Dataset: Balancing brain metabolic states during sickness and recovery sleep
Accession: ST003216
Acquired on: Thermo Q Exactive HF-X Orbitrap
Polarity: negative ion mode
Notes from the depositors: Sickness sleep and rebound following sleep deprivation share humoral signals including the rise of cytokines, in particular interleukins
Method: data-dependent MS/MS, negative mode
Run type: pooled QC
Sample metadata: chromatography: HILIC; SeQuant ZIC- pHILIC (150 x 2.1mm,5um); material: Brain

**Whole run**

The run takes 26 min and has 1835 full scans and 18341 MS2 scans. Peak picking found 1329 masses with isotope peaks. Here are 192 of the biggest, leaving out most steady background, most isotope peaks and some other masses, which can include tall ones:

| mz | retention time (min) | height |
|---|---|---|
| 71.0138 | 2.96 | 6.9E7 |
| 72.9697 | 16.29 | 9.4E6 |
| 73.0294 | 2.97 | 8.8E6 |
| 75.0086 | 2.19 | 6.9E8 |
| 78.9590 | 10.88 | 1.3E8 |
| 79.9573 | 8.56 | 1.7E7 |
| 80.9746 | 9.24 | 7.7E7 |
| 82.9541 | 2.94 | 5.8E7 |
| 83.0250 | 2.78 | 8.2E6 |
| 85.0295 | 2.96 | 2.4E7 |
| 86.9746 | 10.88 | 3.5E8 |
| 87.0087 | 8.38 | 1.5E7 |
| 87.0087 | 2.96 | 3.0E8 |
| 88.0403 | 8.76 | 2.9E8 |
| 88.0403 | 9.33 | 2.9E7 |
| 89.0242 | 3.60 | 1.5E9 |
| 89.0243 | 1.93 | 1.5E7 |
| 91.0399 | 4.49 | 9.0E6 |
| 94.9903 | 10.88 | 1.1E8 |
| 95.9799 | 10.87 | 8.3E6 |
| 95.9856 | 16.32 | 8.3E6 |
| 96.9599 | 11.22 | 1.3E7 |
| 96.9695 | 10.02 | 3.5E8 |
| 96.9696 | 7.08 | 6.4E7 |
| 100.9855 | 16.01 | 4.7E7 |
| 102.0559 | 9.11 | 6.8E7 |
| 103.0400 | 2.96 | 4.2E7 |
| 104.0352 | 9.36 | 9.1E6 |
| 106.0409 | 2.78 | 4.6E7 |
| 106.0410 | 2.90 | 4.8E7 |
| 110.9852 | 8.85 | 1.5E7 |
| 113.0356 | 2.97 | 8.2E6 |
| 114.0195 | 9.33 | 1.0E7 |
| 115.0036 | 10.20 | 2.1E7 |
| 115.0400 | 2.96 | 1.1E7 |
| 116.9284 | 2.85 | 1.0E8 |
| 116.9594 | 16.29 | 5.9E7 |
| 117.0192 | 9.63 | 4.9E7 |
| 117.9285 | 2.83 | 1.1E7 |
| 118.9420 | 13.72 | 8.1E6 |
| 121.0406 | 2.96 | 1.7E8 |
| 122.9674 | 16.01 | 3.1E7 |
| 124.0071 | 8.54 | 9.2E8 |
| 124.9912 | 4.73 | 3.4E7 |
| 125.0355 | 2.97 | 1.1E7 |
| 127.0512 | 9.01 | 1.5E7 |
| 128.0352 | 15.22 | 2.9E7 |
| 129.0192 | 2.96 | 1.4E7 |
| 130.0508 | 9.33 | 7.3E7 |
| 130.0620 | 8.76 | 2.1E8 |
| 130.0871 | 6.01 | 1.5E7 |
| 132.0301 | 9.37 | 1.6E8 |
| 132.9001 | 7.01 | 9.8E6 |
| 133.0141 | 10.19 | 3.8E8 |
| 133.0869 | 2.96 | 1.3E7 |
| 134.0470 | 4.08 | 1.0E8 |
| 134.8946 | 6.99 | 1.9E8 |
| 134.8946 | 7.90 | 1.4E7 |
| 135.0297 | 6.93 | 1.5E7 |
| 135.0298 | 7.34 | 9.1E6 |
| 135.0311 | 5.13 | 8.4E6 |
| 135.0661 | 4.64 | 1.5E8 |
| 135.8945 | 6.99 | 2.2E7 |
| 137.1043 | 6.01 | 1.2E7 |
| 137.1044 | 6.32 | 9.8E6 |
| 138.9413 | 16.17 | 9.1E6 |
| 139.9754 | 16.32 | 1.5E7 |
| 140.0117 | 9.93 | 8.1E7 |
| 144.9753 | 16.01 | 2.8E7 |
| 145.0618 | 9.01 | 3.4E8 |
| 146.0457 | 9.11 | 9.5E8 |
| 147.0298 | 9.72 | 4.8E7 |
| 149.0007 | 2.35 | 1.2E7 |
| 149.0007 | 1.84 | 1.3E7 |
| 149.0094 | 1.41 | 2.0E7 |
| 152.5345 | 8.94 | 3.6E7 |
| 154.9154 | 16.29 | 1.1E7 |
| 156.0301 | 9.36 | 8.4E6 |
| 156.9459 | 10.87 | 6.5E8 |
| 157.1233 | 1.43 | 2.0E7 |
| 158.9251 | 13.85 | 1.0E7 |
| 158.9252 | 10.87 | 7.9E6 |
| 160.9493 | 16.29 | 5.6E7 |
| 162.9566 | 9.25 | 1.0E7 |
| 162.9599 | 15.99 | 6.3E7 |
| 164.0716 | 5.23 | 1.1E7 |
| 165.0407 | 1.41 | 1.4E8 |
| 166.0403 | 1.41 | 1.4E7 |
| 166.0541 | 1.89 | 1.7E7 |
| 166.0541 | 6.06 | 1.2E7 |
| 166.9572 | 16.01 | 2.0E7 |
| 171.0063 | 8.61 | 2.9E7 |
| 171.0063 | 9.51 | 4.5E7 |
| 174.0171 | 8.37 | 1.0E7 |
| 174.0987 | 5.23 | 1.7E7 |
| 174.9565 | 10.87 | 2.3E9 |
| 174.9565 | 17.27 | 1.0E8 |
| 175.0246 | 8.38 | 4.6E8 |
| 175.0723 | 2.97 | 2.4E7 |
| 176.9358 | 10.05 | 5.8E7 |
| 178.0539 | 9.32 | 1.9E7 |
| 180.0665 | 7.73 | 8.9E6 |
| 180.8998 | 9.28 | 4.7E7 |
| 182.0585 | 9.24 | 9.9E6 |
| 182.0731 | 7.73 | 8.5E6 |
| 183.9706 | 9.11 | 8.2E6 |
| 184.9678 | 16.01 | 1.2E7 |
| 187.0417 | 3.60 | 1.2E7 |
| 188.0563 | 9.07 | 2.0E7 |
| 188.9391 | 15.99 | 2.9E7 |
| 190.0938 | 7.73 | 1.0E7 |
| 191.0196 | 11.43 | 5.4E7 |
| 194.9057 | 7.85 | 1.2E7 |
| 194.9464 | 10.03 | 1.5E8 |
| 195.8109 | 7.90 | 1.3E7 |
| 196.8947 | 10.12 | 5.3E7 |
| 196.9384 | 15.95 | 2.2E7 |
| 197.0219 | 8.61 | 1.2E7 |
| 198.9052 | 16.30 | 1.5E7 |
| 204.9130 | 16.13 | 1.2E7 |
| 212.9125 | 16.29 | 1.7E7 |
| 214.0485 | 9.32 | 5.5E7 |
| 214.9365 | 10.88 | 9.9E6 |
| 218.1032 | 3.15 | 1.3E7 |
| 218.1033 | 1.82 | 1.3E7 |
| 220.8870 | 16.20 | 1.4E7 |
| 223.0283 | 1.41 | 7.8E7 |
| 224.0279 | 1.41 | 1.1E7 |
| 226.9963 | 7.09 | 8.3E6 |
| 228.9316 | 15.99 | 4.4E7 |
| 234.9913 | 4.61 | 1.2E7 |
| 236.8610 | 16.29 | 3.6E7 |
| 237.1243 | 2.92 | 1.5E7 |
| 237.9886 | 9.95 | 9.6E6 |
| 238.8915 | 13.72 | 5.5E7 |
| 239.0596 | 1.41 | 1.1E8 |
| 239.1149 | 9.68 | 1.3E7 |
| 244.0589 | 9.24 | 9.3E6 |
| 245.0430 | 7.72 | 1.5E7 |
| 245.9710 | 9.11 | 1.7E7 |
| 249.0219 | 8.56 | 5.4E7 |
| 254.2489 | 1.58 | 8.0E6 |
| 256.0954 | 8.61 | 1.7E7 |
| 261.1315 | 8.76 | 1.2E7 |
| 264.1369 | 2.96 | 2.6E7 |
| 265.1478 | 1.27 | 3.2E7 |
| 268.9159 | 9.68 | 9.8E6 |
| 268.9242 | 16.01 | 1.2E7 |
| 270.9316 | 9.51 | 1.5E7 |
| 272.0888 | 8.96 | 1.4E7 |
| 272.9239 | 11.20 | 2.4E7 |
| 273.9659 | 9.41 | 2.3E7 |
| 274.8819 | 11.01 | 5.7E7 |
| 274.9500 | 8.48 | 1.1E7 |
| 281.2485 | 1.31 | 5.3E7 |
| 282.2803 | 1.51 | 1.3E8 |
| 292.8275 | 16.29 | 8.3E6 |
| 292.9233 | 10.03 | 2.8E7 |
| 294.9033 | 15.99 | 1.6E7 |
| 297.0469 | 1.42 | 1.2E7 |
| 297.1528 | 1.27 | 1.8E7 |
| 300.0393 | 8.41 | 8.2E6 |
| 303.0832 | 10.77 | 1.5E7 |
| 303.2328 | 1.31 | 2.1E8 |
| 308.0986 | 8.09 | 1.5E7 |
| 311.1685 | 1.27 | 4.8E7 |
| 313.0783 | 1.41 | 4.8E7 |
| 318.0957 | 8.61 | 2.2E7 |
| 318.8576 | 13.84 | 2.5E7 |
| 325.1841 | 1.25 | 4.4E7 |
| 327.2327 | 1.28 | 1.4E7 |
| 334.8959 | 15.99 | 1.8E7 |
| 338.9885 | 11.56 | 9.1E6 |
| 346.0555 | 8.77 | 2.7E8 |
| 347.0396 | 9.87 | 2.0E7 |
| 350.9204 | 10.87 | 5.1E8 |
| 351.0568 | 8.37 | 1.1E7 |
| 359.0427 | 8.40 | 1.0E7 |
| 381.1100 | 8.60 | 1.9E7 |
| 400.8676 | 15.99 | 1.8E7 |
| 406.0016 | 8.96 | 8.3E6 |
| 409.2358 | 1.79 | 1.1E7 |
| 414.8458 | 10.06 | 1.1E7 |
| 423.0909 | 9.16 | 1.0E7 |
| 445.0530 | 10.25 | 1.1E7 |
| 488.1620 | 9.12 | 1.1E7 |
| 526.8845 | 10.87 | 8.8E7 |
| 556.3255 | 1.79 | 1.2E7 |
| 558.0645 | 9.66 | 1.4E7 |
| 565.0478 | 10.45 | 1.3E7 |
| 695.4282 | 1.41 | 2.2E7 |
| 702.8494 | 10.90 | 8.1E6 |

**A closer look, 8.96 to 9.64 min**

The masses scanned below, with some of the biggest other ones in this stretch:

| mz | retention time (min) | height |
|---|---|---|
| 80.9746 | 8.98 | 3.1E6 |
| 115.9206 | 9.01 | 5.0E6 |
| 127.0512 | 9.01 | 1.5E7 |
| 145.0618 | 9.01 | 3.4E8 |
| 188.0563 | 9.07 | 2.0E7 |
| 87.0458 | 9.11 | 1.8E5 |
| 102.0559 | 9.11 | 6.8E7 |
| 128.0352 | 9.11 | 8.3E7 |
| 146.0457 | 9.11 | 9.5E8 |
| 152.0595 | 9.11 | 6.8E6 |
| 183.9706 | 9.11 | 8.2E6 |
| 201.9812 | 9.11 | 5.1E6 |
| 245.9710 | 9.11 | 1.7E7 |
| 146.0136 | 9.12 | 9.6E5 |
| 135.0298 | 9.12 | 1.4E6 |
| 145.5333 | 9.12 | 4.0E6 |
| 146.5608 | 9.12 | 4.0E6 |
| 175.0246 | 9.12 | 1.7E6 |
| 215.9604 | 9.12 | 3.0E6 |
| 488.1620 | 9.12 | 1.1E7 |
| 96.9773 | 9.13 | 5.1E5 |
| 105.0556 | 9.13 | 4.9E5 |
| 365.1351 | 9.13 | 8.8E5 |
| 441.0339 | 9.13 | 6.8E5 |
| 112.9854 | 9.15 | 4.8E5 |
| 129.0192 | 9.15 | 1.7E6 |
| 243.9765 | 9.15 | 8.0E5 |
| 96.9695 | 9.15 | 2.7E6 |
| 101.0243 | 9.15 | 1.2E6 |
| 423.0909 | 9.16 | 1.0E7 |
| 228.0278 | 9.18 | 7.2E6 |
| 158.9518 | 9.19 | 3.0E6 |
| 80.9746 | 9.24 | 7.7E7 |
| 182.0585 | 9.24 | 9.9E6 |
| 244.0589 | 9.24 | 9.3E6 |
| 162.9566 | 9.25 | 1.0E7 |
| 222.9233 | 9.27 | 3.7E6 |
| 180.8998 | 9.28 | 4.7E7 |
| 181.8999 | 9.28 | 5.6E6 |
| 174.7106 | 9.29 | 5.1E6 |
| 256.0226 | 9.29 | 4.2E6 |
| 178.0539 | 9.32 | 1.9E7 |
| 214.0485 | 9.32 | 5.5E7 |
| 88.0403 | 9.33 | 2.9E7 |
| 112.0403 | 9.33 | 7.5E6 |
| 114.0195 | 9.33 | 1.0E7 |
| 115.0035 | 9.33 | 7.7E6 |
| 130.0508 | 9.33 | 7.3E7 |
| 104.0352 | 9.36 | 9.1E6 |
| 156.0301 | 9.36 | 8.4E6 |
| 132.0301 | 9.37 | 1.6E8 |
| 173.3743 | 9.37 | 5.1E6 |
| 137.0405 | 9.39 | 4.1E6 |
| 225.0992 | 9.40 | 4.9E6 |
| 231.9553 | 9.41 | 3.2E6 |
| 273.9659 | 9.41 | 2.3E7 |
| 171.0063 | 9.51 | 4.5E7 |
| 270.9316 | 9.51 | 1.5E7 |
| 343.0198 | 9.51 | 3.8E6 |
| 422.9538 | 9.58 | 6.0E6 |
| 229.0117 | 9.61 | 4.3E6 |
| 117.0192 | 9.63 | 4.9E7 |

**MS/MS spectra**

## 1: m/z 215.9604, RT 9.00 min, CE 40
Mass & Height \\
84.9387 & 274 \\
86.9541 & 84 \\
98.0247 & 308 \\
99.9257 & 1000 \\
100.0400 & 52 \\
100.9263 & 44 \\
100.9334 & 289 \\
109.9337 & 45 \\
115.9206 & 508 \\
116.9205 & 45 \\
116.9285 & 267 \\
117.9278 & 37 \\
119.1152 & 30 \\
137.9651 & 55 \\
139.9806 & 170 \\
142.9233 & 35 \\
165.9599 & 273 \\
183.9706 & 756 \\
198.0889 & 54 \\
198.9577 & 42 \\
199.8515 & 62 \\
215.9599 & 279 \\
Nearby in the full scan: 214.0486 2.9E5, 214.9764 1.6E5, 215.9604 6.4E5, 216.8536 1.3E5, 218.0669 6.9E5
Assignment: Likely inorganic or metal-containing ion.

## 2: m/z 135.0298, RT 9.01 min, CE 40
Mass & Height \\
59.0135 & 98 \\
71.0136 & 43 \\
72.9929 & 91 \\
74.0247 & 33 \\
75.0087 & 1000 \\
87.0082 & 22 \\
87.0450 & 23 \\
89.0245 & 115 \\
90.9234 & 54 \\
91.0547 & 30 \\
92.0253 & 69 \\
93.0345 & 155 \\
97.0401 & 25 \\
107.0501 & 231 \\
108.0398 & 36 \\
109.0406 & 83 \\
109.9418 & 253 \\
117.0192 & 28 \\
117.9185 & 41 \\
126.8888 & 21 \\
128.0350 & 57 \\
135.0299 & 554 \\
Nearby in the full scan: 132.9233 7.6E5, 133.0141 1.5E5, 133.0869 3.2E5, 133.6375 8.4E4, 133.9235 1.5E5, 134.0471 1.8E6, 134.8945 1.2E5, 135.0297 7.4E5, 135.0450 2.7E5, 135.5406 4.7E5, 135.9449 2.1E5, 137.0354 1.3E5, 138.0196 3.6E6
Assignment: The ion is C4H7O5-. May be an in-source fragment.
Assigned peaks:
  135.0299 C4H7O5- (precursor)
  89.0245 C3H5O3-
  75.0087 C2H3O3-
  72.9929 C2HO3-
  71.0136 C3H3O2-
  59.0135 C2H3O2-

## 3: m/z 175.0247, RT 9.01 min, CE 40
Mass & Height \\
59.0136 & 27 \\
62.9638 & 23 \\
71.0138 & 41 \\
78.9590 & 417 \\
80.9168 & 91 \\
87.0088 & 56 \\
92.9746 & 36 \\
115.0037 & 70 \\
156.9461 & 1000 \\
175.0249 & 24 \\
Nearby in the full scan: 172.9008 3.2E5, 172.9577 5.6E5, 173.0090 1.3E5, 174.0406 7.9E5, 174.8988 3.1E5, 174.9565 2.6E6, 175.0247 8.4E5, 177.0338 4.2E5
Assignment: The ion is C6H7O6-. Some main peaks are unassigned, so the spectrum may be mixed. The spectrum may be mixed.

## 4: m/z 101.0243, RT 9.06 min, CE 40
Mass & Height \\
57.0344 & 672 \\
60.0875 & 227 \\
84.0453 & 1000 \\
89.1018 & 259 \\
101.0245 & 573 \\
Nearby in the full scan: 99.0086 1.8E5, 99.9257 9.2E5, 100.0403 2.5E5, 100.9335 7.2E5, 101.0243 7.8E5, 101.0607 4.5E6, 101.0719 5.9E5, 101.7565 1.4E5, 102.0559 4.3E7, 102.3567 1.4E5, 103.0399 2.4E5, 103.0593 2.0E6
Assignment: The ion is C4H5O3-. The spectrum may be mixed.

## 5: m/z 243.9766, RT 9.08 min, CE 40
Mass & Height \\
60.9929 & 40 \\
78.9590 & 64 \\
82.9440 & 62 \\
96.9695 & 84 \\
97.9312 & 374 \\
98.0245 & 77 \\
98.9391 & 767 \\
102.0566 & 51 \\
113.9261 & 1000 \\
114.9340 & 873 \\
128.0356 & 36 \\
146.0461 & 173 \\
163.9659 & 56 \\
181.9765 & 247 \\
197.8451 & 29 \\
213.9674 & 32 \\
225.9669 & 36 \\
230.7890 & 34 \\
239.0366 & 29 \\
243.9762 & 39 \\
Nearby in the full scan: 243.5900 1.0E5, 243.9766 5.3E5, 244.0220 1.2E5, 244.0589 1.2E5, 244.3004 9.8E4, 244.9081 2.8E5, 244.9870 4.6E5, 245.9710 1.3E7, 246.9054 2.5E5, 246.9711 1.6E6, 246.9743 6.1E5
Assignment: Likely inorganic or metal-containing ion.

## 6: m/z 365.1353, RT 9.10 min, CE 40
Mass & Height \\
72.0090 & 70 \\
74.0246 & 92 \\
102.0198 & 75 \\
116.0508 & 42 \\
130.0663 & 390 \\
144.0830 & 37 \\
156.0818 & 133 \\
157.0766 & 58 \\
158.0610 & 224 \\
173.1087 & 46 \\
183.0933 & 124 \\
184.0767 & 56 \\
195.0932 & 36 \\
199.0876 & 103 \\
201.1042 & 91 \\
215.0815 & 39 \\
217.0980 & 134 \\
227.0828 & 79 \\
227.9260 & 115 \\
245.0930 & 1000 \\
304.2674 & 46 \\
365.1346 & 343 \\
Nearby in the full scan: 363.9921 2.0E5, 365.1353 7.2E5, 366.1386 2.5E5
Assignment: Tentatively Tryptophan 2-C-mannoside, NC(Cc1c(C2OC(CO)C(O)C(O)C2O)[nH]c2ccccc12)C(=O)O or a related isomer (C17H22N2O7, [M-H]-).
Assigned peaks:
  365.1346 C17H21N2O7- (precursor)
  245.0930 C13H13N2O3-
  227.0828 C13H11N2O2-
  217.0980 C12H13N2O2-
  199.0876 C12H11N2O-
  184.0767 C12H10NO-
  183.0933 C12H11N2-
  173.1087 C11H13N2-
  158.0610 C10H8NO-
  157.0766 C10H9N2-
  156.0818 C11H10N-
  130.0663 C9H8N-
  116.0508 C8H6N-
  102.0198 C3H4NO3-
  74.0246 C2H4NO2-
  72.0090 C2H2NO2-
Ranked candidates for C17H22N2O7 [M-H]-:
  37% Tryptophan 2-C-mannoside, NC(Cc1c(C2OC(CO)C(O)C(O)C2O)[nH]c2ccccc12)C(=O)O
  13% O=C(O)C1Cc2c([nH]c3ccccc23)C(C(O)C(O)C(O)C(O)CO)N1
  50% none of these

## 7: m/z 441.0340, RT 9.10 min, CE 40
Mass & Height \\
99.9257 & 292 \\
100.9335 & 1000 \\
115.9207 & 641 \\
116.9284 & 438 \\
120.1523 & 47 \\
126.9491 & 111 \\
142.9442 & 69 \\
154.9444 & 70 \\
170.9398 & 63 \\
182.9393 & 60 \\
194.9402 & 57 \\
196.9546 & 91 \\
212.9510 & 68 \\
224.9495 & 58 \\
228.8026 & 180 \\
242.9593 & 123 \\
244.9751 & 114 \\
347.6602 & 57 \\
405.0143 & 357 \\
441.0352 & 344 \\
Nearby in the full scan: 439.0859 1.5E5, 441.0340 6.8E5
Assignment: Likely inorganic or metal-containing ion.

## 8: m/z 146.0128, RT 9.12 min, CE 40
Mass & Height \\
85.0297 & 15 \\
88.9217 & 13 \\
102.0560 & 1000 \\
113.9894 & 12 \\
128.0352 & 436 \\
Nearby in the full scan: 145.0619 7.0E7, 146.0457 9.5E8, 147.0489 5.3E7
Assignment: Not annotated. The spectrum may be mixed.

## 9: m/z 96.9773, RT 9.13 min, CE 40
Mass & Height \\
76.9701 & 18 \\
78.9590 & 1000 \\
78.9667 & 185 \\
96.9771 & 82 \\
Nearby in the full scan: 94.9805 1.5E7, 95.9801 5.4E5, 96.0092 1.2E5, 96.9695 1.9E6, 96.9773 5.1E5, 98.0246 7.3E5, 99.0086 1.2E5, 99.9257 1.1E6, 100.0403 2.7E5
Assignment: Likely inorganic or metal-containing ion. A better scan would help confirm this. The spectrum may be mixed.

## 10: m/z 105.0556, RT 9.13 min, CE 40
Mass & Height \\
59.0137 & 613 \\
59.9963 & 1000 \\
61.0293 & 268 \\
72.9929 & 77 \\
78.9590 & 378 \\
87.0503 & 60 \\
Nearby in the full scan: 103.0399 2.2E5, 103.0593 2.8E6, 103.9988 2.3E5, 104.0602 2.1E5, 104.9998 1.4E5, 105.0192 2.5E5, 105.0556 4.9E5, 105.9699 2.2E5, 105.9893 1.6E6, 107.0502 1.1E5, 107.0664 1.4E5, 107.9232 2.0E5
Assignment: Ion formula probably C4H9O3-. This ion alone may not settle the call. Some main peaks are unassigned, so the spectrum may be mixed.

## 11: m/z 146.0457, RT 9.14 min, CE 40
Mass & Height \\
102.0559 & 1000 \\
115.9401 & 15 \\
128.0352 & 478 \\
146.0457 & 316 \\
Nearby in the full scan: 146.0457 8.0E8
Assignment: Tentatively glutamic acid, NC(CCC(=O)O)C(=O)O or a related isomer (C5H9NO4, [M-H]-).
Assigned peaks:
  146.0457 C5H8NO4- (precursor)
  128.0352 C5H6NO3-
  102.0559 C4H8NO2-
Ranked candidates for C5H9NO4 [M-H]-:
  43% glutamic acid, NC(CCC(=O)O)C(=O)O
  14% threo-beta-Methylaspartic acid, CC(C(=O)O)C(N)C(=O)O
  43% none of these

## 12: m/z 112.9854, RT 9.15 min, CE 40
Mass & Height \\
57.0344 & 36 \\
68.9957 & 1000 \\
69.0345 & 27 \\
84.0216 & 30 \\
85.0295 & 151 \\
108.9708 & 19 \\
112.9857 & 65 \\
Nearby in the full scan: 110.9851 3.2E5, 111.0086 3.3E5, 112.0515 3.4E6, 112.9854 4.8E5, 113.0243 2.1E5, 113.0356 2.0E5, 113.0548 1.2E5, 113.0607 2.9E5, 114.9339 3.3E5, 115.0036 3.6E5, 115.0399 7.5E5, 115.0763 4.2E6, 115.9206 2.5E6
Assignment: [M-H]- of C2HF3O2, probably Trifluoroacetic acid, O=C(O)C(F)(F)F. Likely class: Carboxylic acids and derivatives. The spectrum may be mixed.
Assigned peaks:
  112.9857 C2F3O2- (precursor)
  68.9957 CF3-
Ranked candidates for C2HF3O2 [M-H]-:
  81% Trifluoroacetic acid, O=C(O)C(F)(F)F
  19% none of these

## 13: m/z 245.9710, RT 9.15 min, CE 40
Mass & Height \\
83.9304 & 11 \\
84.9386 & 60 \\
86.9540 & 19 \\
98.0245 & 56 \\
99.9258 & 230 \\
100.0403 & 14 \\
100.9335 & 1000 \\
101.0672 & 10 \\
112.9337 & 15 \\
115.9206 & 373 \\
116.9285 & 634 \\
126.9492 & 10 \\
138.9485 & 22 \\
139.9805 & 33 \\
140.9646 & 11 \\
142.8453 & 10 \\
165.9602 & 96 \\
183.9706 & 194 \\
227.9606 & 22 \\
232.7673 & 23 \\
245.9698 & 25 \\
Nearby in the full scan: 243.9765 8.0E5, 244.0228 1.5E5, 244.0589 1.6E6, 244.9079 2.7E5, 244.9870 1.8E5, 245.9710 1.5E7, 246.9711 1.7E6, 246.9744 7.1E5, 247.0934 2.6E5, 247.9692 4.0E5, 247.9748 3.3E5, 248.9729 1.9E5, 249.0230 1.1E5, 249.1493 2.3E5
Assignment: Likely inorganic or metal-containing ion.

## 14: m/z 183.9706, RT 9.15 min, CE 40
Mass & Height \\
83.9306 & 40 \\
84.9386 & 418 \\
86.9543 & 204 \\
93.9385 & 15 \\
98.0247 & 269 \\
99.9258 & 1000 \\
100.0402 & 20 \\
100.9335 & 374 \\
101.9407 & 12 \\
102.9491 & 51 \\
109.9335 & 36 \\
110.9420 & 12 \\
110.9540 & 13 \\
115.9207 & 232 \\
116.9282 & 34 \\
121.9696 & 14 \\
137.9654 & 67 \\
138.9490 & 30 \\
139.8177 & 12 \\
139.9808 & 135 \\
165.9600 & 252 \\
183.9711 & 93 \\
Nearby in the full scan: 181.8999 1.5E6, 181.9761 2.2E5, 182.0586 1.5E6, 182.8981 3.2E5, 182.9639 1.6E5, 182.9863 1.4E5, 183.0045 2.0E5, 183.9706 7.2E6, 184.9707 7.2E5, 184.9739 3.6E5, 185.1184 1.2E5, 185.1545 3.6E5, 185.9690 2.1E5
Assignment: Likely inorganic or metal-containing ion.

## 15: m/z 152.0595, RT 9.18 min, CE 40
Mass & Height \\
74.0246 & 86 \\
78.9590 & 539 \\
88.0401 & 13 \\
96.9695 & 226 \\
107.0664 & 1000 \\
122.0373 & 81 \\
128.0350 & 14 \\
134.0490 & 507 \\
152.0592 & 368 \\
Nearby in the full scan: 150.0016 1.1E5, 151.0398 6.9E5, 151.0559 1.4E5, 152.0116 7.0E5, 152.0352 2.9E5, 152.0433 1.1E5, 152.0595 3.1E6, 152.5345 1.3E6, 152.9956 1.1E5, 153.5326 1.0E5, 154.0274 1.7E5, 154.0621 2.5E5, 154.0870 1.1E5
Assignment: Mass differences fit H2O to 134.0490.

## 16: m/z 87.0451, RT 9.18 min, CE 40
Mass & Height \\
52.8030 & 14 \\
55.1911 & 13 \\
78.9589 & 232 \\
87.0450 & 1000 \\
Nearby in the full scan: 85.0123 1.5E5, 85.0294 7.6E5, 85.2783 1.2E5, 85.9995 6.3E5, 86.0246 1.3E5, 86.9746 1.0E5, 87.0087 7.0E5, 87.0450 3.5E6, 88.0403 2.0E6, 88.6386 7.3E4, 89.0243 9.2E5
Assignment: Ion formula probably C4H7O2-. A better scan would help confirm this.

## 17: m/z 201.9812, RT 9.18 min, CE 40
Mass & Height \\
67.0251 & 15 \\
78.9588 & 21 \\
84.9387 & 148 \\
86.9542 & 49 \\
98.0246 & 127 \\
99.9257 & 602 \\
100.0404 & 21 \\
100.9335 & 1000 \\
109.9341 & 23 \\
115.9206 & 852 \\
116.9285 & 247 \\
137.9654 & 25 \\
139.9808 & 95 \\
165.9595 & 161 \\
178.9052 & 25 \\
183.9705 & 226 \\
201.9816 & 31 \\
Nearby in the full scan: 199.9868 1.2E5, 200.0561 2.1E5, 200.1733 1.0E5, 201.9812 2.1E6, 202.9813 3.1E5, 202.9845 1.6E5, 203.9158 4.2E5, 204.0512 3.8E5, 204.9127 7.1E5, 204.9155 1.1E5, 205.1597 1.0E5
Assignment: Likely inorganic or metal-containing ion.

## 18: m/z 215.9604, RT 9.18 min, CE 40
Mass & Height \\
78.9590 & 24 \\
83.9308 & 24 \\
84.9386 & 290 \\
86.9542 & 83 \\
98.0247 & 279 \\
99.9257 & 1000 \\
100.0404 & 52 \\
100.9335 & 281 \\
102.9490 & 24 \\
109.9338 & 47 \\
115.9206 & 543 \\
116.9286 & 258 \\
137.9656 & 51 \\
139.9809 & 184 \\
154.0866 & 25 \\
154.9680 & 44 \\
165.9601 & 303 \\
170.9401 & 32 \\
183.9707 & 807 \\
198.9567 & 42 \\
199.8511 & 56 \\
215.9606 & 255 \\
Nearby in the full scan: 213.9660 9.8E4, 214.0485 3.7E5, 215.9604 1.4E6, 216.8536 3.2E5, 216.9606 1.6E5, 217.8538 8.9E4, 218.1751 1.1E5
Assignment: Likely inorganic or metal-containing ion.

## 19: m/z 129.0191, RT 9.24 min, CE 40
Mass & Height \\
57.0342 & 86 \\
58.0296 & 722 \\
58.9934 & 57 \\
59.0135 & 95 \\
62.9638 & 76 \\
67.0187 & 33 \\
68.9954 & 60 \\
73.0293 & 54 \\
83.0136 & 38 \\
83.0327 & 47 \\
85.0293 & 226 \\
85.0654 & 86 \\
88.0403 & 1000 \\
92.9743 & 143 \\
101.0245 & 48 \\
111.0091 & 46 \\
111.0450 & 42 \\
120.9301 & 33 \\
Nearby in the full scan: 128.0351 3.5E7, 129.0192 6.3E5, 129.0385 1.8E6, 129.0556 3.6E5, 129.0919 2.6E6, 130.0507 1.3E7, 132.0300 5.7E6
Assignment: The ion is C5H5O4-. The spectrum may be mixed.

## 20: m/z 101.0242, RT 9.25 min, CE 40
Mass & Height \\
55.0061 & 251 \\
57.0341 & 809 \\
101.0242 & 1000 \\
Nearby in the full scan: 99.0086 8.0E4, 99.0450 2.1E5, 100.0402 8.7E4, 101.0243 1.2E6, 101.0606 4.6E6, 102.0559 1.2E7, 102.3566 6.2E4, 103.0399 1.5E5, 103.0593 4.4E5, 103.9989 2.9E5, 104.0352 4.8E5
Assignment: The ion is C4H5O3-. A better scan would help confirm this. The spectrum may be mixed.
Assigned peaks:
  101.0242 C4H5O3- (precursor)
  57.0341 C3H5O-

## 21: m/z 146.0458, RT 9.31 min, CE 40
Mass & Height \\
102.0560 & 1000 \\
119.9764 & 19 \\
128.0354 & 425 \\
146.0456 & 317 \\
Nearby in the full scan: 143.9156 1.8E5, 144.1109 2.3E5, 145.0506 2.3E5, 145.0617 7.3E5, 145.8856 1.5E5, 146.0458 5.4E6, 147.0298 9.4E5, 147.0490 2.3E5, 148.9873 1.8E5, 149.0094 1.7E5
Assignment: Tentatively glutamic acid, NC(CCC(=O)O)C(=O)O or a related isomer (C5H9NO4, [M-H]-).
Assigned peaks:
  146.0456 C5H8NO4- (precursor)
  128.0354 C5H6NO3-
  102.0560 C4H8NO2-
Ranked candidates for C5H9NO4 [M-H]-:
  43% glutamic acid, NC(CCC(=O)O)C(=O)O
  13% threo-beta-Methylaspartic acid, CC(C(=O)O)C(N)C(=O)O
  44% none of these

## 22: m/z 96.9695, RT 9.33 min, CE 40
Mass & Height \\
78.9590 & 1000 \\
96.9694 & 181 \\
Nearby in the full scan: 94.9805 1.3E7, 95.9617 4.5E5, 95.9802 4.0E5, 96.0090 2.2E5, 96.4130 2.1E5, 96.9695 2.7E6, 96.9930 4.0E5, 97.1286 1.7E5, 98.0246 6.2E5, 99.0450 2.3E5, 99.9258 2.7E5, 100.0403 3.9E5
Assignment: Ion formula probably H2O4P-. May be an in-source fragment.
Assigned peaks:
  96.9694 H2O4P- (precursor)
  78.9590 O3P-

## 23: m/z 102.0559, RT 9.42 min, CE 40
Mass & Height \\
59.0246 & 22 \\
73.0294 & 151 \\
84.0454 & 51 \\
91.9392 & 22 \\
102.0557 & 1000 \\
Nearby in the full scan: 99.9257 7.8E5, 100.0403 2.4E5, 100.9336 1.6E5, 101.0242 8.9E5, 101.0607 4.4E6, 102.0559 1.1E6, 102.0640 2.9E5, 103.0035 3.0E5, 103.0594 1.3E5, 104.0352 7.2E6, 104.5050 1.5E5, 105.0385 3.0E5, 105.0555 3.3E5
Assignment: This mass peaks at the same time as that of scan 11, which has this ion among its fragments, so it may be a piece formed before the scan. From this scan alone: The ion is C4H8NO2-. May be an in-source fragment.
Assigned peaks:
  102.0557 C4H8NO2- (precursor)
  84.0454 C4H6NO-
  73.0294 C3H5O2-

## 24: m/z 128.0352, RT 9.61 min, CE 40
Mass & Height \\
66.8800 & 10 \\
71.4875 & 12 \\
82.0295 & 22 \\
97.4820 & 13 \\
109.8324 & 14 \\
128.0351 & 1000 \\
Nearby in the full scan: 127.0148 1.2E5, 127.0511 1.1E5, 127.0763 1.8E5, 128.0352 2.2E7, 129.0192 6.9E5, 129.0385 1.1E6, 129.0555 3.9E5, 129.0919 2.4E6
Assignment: This mass peaks at the same time as that of scan 11, which has this ion among its fragments, so it may be a piece broken off in the ion source. From this scan alone: The ion is C5H6NO3-. A better scan would help confirm this.

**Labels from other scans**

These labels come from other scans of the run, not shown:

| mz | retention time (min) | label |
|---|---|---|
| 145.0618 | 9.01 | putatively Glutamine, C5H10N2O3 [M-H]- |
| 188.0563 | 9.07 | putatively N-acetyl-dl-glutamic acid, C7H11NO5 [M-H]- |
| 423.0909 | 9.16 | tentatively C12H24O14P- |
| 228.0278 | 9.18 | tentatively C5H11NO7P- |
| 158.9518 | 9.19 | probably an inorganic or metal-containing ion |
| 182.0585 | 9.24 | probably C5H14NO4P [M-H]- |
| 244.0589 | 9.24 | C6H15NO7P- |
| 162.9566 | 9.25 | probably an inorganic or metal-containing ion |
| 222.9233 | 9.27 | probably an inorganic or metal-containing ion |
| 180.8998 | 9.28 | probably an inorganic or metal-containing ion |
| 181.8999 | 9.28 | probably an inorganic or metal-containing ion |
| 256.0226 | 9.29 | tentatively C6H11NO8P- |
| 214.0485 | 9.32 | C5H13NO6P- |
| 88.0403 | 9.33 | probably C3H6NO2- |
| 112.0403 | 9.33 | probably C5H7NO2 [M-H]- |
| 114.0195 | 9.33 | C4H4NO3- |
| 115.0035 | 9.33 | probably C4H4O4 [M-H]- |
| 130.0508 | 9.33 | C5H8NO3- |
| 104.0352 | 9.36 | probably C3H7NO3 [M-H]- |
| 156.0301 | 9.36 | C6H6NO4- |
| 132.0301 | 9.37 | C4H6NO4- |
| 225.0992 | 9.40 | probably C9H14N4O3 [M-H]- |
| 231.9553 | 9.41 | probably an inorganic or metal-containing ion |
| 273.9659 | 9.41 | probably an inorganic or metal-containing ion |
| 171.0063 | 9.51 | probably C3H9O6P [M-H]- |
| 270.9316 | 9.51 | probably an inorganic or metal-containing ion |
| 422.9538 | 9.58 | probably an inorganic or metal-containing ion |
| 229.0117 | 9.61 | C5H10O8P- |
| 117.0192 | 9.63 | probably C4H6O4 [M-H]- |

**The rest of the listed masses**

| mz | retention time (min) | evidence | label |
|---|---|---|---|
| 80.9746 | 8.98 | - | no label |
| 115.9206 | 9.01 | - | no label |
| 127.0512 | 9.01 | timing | probably [M-H-H2O]- of the molecule that gives 145.0618 (putatively Glutamine) |
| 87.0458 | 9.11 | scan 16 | tentatively C4H7O2- |
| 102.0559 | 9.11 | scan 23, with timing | C4H8NO2-, probably an in-source fragment of the molecule that gives 146.0457 (tentatively glutamic acid or an isomer) |
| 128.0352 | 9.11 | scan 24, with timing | C5H6NO3-, probably an in-source fragment of the molecule that gives 146.0457 (tentatively glutamic acid or an isomer) |
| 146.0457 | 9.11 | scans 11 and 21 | tentatively glutamic acid or an isomer, C5H9NO4 [M-H]- |
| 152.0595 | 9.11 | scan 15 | no label |
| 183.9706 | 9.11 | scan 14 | probably an inorganic or metal-containing ion |
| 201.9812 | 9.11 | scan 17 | probably an inorganic or metal-containing ion |
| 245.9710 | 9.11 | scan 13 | probably an inorganic or metal-containing ion |
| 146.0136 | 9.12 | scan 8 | no label |
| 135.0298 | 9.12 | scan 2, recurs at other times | C4H7O5- (perhaps background, or a peak's tail) |
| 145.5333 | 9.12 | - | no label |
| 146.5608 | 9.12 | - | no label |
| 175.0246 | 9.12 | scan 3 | probably C6H7O6- (the spectrum may be mixed) |
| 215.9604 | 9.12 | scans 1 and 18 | probably an inorganic or metal-containing ion |
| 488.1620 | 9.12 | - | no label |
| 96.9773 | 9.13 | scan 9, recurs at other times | probably an inorganic or metal-containing ion (perhaps background, or a peak's tail) |
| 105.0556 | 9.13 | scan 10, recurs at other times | tentatively C4H9O3- (the spectrum may be mixed) (perhaps background, or a peak's tail) |
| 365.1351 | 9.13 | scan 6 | tentatively Tryptophan 2-C-mannoside or an isomer, C17H22N2O7 [M-H]- |
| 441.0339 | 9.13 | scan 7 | probably an inorganic or metal-containing ion |
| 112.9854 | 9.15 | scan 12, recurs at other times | likely Trifluoroacetic acid, C2HF3O2 [M-H]- (the spectrum may be mixed), usually a lab contaminant (perhaps background, or a peak's tail) |
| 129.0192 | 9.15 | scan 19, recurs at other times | probably C5H5O4- (the spectrum may be mixed) (perhaps background, or a peak's tail) |
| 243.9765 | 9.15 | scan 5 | probably an inorganic or metal-containing ion |
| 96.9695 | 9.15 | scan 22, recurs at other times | tentatively H2O4P- (perhaps background, or a peak's tail) |
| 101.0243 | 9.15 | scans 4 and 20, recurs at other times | probably C4H5O3- (the spectrum may be mixed) (perhaps background, or a peak's tail) |
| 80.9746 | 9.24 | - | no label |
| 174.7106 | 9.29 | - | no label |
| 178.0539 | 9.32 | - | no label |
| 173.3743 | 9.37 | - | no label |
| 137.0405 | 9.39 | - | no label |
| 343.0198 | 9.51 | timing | probably [2M-H]- of the molecule that gives 171.0063 (C3H9O6P) |

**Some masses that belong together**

- At 9.01 min, 2 masses probably come from one molecule, putatively Glutamine (C5H10N2O3): 145.0618 [M-H]- and 127.0512 [M-H-H2O]-.
- At 9.11 min, 3 masses probably come from one molecule, tentatively glutamic acid or an isomer (C5H9NO4): 146.0457 [M-H]-, 102.0559 fragment and 128.0352 fragment.
- At 9.51 min, 2 masses probably come from one molecule, C3H9O6P: 171.0063 [M-H]- and 343.0198 [2M-H]-.